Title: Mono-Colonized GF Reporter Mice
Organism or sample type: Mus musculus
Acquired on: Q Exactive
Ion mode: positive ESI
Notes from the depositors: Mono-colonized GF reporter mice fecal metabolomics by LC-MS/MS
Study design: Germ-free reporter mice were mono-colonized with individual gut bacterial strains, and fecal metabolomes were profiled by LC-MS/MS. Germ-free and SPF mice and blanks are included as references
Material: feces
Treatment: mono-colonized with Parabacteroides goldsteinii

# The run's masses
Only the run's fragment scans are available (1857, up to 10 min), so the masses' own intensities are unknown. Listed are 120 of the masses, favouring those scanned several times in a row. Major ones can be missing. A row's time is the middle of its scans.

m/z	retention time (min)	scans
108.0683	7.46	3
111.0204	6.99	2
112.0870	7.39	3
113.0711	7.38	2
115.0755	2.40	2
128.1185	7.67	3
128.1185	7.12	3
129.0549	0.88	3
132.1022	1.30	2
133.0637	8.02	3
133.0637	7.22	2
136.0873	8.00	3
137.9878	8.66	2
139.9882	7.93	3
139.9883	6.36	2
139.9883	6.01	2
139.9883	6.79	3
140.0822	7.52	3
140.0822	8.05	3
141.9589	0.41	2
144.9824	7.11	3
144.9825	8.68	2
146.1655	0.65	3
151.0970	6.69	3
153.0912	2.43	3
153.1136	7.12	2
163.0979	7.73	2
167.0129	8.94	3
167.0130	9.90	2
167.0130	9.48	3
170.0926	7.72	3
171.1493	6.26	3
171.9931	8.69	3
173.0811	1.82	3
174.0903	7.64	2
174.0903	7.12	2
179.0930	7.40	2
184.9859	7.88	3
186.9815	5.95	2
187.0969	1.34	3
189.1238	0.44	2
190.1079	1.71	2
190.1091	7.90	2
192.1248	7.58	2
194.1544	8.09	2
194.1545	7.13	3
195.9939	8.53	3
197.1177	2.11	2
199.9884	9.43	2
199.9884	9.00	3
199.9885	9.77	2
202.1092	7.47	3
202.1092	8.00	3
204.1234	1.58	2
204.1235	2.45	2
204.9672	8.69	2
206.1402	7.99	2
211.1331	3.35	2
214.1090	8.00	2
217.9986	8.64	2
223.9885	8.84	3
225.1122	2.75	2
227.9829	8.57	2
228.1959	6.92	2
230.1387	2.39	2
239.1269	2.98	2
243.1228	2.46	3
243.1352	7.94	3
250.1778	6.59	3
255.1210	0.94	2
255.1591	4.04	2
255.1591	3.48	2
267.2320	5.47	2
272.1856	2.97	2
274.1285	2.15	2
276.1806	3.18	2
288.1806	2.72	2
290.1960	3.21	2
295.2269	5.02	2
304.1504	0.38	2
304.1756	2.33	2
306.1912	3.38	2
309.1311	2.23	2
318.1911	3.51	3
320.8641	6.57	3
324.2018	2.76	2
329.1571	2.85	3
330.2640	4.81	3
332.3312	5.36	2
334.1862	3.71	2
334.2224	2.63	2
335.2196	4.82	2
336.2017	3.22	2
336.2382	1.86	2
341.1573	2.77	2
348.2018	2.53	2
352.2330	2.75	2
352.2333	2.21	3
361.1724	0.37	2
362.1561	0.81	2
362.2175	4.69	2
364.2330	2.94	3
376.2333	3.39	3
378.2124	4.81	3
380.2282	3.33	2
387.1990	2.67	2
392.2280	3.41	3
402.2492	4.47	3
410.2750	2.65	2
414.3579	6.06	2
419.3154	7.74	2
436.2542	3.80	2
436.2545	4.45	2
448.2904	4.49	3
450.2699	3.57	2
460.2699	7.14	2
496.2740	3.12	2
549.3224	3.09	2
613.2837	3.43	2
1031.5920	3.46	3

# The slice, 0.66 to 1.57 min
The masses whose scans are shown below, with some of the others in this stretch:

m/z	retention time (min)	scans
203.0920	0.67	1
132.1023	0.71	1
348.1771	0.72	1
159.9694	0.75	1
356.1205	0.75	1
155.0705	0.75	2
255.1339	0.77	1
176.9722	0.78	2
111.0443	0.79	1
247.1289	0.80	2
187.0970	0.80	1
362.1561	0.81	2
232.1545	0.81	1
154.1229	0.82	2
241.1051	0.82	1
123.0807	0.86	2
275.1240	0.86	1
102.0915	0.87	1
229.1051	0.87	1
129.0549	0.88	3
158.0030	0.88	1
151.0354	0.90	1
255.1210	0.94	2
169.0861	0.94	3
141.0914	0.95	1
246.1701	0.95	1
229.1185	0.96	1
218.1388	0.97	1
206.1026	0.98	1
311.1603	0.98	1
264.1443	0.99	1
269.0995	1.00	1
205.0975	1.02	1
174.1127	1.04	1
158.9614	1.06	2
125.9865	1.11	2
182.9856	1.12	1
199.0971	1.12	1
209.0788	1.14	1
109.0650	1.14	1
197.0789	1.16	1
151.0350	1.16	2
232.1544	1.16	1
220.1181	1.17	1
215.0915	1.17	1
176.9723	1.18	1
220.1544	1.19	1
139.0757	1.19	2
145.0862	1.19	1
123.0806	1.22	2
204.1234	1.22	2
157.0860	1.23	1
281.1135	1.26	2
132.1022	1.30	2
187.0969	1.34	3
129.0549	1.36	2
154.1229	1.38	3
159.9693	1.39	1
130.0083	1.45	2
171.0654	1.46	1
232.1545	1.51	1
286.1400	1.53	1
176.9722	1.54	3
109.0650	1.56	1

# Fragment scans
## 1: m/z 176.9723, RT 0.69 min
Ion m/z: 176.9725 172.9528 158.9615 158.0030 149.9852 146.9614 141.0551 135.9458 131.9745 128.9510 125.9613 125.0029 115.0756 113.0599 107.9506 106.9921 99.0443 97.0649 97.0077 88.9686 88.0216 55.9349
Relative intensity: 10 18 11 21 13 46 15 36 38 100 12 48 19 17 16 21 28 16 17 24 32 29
Likely inorganic or metal-containing ion.

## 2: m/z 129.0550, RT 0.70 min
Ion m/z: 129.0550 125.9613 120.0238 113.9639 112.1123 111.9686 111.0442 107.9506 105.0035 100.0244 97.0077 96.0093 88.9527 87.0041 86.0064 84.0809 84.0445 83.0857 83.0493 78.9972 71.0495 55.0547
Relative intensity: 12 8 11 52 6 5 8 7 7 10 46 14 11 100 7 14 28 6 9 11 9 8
By mass alone: 111.0442 C6H7O2+, 84.0445 C4H6NO+, 83.0493 C5H7O+, 71.0495 C4H7O+, 55.0547 C4H7+. Often a marker: 84.0445 (glutamate or glutamine fragment); isomers are possible.

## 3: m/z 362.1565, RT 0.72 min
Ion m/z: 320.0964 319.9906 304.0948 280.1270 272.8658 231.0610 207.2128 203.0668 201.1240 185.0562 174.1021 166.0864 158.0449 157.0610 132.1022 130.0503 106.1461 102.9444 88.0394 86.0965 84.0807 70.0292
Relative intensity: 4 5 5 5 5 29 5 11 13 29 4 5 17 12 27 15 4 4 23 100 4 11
Likely formula C14H23N3O8 ([M+H]+, ion C14H24N3O8+). Likely class: Polypeptides.
Peak formulas, by exact mass:
70.0292 C3H4NO+
84.0807 C5H10N+
86.0965 C5H12N+
88.0394 C3H6NO2+
130.0503 C5H8NO3+
132.1022 C6H14NO2+
157.0610 C6H9N2O3+
158.0449 C6H8NO4+
166.0864 C9H12NO2+
174.1021 C10H12N3+
185.0562 C7H9N2O4+
201.1240 C9H17N2O3+
203.0668 C7H11N2O5+
231.0610 C8H11N2O6+
Candidates for C14H23N3O8 [M+H]+, with the chance of each:
15% Asp-Asp-Ile, CCC(C)C(NC(=O)C(CC(=O)O)NC(=O)C(N)CC(=O)O)C(=O)O
14% Asp-Asp-Leu, CC(C)CC(NC(=O)C(CC(=O)O)NC(=O)C(N)CC(=O)O)C(=O)O
71% something else

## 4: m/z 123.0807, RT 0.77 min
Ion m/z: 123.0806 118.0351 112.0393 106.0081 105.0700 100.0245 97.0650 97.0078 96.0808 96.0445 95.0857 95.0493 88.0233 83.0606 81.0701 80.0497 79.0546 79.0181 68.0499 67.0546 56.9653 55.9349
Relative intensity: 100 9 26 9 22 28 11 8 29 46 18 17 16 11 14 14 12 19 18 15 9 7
Likely formula C8H10O ([M+H]+, ion C8H11O+).

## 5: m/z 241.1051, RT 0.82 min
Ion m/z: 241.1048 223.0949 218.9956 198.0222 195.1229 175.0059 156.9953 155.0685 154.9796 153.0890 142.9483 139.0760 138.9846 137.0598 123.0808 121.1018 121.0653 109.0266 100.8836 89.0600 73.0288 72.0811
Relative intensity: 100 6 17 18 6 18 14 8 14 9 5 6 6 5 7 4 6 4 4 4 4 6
Tentative composition C10H18NaO5+.

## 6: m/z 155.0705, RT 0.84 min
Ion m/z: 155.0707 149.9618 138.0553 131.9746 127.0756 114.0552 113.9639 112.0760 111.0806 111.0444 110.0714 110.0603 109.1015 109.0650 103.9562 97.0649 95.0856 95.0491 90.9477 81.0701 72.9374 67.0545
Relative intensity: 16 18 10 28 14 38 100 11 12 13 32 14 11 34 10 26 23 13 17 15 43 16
Tentative composition C8H11O3+.

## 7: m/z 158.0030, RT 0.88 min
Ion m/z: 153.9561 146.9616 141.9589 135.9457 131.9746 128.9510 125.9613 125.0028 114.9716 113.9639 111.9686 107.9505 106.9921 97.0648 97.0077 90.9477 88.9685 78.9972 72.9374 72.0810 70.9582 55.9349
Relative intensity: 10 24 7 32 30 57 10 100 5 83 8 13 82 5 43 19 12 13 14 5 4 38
Likely inorganic or metal-containing ion.

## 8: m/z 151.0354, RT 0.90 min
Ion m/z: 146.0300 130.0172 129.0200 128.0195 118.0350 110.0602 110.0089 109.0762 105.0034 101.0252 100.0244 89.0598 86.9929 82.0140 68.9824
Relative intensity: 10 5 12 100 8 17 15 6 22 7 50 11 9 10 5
Probably not a sample metabolite as such: magnesium adduct ion, MgC5H7N2O2+.

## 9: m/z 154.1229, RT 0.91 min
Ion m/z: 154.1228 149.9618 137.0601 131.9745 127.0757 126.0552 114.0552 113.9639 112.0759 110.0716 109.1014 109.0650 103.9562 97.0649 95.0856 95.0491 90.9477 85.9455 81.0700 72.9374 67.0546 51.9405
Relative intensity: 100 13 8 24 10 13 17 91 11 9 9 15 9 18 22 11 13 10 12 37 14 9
Tentative composition C9H16NO+.

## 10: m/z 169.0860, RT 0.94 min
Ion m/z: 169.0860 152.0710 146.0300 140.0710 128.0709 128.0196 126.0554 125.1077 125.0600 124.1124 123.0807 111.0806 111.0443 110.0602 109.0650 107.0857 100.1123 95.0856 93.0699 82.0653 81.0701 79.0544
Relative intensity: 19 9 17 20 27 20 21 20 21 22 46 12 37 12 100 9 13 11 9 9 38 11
Likely formula C9H12O3 ([M+H]+, ion C9H13O3+).
Peak formulas, by exact mass:
79.0544 C6H7+ (loss of C3H6O3)
81.0701 C6H9+ (loss of C3H4O3)
93.0699 C7H9+ (loss of C2H4O3)
95.0856 C7H11+ (loss of C2H2O3)
107.0857 C8H11+ (loss of CH2O3)
109.0650 C7H9O+ (loss of C2H4O2)
111.0443 C6H7O2+ (loss of C3H6O)
111.0806 C7H11O+ (loss of C2H2O2)
125.0600 C7H9O2+ (loss of C2H4O)
169.0860 C9H13O3+ precursor
Candidates for C9H12O3 [M+H]+, with the chance of each:
9% 3-methyl-2-(3-oxobutyl)-2H-furan-5-one, CC(=O)CCC1OC(=O)C=C1C
5% 3,5-dimethyl-5-(2-oxopropyl)furan-2-one, CC(=O)CC1(C)C=C(C)C(=O)O1
4% CC(=O)CCC1=C(C)COC1=O (in silico)
82% something else

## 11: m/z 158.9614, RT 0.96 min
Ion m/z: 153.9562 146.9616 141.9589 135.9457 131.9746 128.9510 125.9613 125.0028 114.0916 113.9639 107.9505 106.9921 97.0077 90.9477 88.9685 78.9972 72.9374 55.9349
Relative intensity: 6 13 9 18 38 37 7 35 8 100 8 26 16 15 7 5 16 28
Likely salt cluster ion.

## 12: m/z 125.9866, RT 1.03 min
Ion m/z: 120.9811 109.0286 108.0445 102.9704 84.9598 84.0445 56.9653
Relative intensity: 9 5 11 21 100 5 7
Probably not a sample metabolite as such: calcium adduct ion, CaC3H4NO2+.

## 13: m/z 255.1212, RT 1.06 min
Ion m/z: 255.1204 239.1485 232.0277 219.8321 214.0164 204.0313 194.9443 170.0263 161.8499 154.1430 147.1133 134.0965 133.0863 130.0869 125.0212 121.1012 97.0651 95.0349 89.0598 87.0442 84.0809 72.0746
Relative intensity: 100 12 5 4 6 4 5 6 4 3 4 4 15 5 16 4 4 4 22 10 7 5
By mass alone: 147.1133 C6H15N2O2+, 134.0965 C9H12N+, 133.0863 C6H13O3+, 130.0869 C6H12NO2+, 97.0651 C6H9O+, 95.0349 C3H3N4+, 89.0598 C4H9O2+, 87.0442 C4H7O2+, 84.0809 C5H10N+. Often a marker: 133.0863 (polyethylene glycol unit), 89.0598 (polyethylene glycol unit), 84.0809 (lysine or pipecolate immonium); isomers are possible.

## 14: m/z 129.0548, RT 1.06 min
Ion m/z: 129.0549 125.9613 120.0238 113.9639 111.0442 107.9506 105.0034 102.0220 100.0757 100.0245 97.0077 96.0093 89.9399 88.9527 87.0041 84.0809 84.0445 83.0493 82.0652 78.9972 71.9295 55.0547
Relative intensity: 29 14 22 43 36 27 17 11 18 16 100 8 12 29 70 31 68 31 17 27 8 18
Losses from the precursor: H2O to 111.0442, CH2O2 to 83.0493, C2H2O3 to 55.0547. By mass alone: 111.0442 C6H7O2+, 84.0445 C4H6NO+, 83.0493 C5H7O+, 55.0547 C4H7+. Often a marker: 84.0445 (glutamate or glutamine fragment); isomers are possible.

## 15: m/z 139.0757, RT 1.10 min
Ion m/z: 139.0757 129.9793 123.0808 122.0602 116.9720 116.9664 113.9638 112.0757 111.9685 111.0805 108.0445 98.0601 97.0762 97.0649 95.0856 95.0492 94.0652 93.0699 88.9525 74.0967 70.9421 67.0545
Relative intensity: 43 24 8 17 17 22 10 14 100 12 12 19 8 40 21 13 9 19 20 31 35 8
Likely formula C8H10O2 ([M+H]+, ion C8H11O2+). Some main peaks are unassigned, so the spectrum may be mixed.

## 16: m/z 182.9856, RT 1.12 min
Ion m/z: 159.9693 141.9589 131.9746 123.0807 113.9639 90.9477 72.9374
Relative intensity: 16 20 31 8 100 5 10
Likely inorganic or metal-containing ion.

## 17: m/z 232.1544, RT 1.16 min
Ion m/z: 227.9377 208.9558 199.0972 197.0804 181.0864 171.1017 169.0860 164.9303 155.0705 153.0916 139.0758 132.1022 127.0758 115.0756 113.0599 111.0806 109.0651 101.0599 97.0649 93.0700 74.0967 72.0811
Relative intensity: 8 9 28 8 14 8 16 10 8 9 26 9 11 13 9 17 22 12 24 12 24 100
Composition C11H22NO4+; not identified further. Likely class: Carboxylic acids and derivatives.
Peak formulas, by exact mass:
72.0811 C4H10N+
74.0967 C4H12N+
93.0700 C7H9+
97.0649 C6H9O+
101.0599 C5H9O2+
109.0651 C7H9O+
111.0806 C7H11O+
113.0599 C6H9O2+
115.0756 C6H11O2+
127.0758 C7H11O2+
132.1022 C6H14NO2+
139.0758 C8H11O2+
153.0916 C9H13O2+
155.0705 C8H11O3+
169.0860 C9H13O3+
171.1017 C9H15O3+ (loss of C2H7NO)

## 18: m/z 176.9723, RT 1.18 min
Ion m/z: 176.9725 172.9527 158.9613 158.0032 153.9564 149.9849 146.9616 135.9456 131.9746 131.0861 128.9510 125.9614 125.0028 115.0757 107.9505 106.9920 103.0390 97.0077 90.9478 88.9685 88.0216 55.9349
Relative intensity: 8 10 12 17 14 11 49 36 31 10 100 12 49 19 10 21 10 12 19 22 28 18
Likely inorganic or metal-containing ion.

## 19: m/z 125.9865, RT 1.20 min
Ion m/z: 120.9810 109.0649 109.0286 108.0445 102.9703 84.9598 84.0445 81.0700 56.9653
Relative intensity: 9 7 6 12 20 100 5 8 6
Probably not a sample metabolite as such: calcium adduct ion, CaC3H4NO2+.

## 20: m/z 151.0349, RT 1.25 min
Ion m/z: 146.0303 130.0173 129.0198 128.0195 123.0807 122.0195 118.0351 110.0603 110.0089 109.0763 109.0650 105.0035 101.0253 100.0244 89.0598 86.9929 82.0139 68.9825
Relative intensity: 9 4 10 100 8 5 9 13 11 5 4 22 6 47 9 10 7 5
Probably not a sample metabolite as such: magnesium adduct ion, MgC5H7N2O2+.

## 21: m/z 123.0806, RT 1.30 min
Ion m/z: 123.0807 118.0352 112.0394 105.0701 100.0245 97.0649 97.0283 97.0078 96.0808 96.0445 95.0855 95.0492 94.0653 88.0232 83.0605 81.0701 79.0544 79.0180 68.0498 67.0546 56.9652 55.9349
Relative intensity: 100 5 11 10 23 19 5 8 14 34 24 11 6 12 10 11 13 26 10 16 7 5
Composition C8H11O+; not identified further.

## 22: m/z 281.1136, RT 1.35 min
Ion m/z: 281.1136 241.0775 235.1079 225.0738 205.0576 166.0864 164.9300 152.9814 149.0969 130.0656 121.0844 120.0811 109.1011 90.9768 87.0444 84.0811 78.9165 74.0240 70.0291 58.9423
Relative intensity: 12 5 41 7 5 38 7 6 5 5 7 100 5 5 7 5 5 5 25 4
[M+H]+ of C13H16N2O5; best candidate, uncertain: beta-aspartyl-phenylalanine, NC(CC(=O)NC(Cc1ccccc1)C(=O)O)C(=O)O.
Peak formulas, by exact mass:
70.0291 C3H4NO+
74.0240 C2H4NO2+
84.0811 C5H10N+
87.0444 C4H7O2+
109.1011 C8H13+
120.0811 C8H10N+
130.0656 C9H8N+
149.0969 C10H13O+
166.0864 C9H12NO2+
235.1079 C12H15N2O3+ (loss of CH2O2)
281.1136 C13H17N2O5+ precursor
Candidates for C13H16N2O5 [M+H]+, with the chance of each:
59% beta-aspartyl-phenylalanine, NC(CC(=O)NC(Cc1ccccc1)C(=O)O)C(=O)O
5% Asp-Phe, NC(CC(=O)O)C(=O)NC(Cc1ccccc1)C(=O)O
36% something else

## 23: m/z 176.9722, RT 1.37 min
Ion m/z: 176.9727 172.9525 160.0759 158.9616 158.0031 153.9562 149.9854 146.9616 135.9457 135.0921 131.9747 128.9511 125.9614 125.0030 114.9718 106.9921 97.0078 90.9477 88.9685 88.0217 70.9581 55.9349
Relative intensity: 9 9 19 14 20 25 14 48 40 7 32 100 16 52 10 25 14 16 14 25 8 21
Likely inorganic or metal-containing ion.

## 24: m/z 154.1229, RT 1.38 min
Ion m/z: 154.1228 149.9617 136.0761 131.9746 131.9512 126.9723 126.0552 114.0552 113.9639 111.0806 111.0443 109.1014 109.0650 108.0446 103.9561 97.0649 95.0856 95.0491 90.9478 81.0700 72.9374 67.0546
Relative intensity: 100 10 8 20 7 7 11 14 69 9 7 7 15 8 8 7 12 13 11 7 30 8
Composition C9H16NO+; not identified further. This scan alone may not settle the call.

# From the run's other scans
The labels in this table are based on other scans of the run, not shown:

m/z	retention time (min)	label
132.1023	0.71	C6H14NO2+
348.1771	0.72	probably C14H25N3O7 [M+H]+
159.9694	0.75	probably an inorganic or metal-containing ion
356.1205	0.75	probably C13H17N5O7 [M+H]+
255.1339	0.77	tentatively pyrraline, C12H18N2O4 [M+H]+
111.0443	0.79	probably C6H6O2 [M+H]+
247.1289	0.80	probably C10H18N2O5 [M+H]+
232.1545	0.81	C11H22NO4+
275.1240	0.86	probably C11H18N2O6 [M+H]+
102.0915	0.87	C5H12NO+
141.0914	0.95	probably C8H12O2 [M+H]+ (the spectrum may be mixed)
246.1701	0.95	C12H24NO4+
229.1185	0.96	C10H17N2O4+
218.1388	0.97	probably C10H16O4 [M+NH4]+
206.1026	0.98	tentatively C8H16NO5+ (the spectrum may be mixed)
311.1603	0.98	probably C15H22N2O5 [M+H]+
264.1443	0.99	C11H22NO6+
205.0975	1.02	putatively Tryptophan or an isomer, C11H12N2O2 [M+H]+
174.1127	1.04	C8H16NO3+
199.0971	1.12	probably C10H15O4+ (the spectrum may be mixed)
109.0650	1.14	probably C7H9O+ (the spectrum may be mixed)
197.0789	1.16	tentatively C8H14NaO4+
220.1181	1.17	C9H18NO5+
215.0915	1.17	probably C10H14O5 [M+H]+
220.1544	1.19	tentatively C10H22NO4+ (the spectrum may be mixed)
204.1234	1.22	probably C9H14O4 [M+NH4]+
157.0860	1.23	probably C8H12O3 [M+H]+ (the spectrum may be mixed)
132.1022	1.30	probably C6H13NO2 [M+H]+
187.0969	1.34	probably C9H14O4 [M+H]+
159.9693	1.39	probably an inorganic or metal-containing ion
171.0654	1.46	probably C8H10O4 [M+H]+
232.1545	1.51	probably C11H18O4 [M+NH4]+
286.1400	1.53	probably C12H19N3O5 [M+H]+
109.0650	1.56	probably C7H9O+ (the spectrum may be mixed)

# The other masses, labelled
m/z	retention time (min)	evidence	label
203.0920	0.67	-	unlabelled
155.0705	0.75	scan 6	tentatively C8H11O3+
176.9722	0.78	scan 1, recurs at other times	probably an inorganic or metal-containing ion (perhaps background, or a peak's tail)
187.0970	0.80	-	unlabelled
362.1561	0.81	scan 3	probably C14H23N3O8 [M+H]+
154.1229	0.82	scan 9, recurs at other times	tentatively C9H16NO+ (perhaps background, or a peak's tail)
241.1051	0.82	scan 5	tentatively C10H18NaO5+
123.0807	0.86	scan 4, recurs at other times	probably C8H10O [M+H]+ (perhaps background, or a peak's tail)
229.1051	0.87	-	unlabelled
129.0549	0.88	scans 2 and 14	unlabelled
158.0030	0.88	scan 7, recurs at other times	probably an inorganic or metal-containing ion (perhaps background, or a peak's tail)
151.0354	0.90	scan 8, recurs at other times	probably a magnesium adduct ion (perhaps background, or a peak's tail)
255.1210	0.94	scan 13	unlabelled
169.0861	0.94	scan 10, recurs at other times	probably C9H12O3 [M+H]+ (perhaps background, or a peak's tail)
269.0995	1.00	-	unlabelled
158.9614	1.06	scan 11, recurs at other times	probably a salt cluster ion (perhaps background, or a peak's tail)
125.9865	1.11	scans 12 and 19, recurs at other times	probably a calcium adduct ion (perhaps background, or a peak's tail)
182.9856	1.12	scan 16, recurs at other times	probably an inorganic or metal-containing ion (perhaps background, or a peak's tail)
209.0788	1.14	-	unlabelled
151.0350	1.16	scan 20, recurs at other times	probably a magnesium adduct ion (perhaps background, or a peak's tail)
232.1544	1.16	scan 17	C11H22NO4+
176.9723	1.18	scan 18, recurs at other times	probably an inorganic or metal-containing ion (perhaps background, or a peak's tail)
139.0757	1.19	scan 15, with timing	probably [M+H-H2O]+ of the molecule that gives 157.0860 (C8H12O3)
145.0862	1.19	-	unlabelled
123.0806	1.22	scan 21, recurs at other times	probably C8H11O+ (perhaps background, or a peak's tail)
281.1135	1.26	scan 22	tentatively beta-aspartyl-phenylalanine, C13H16N2O5 [M+H]+
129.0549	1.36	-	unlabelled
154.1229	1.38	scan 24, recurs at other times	probably C9H16NO+ (perhaps background, or a peak's tail)
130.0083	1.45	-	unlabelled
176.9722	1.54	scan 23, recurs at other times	probably an inorganic or metal-containing ion (perhaps background, or a peak's tail)

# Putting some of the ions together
- At 1.23 min, 2 masses probably come from one molecule, C8H12O3: 157.0860 [M+H]+ and 139.0757 [M+H-H2O]+.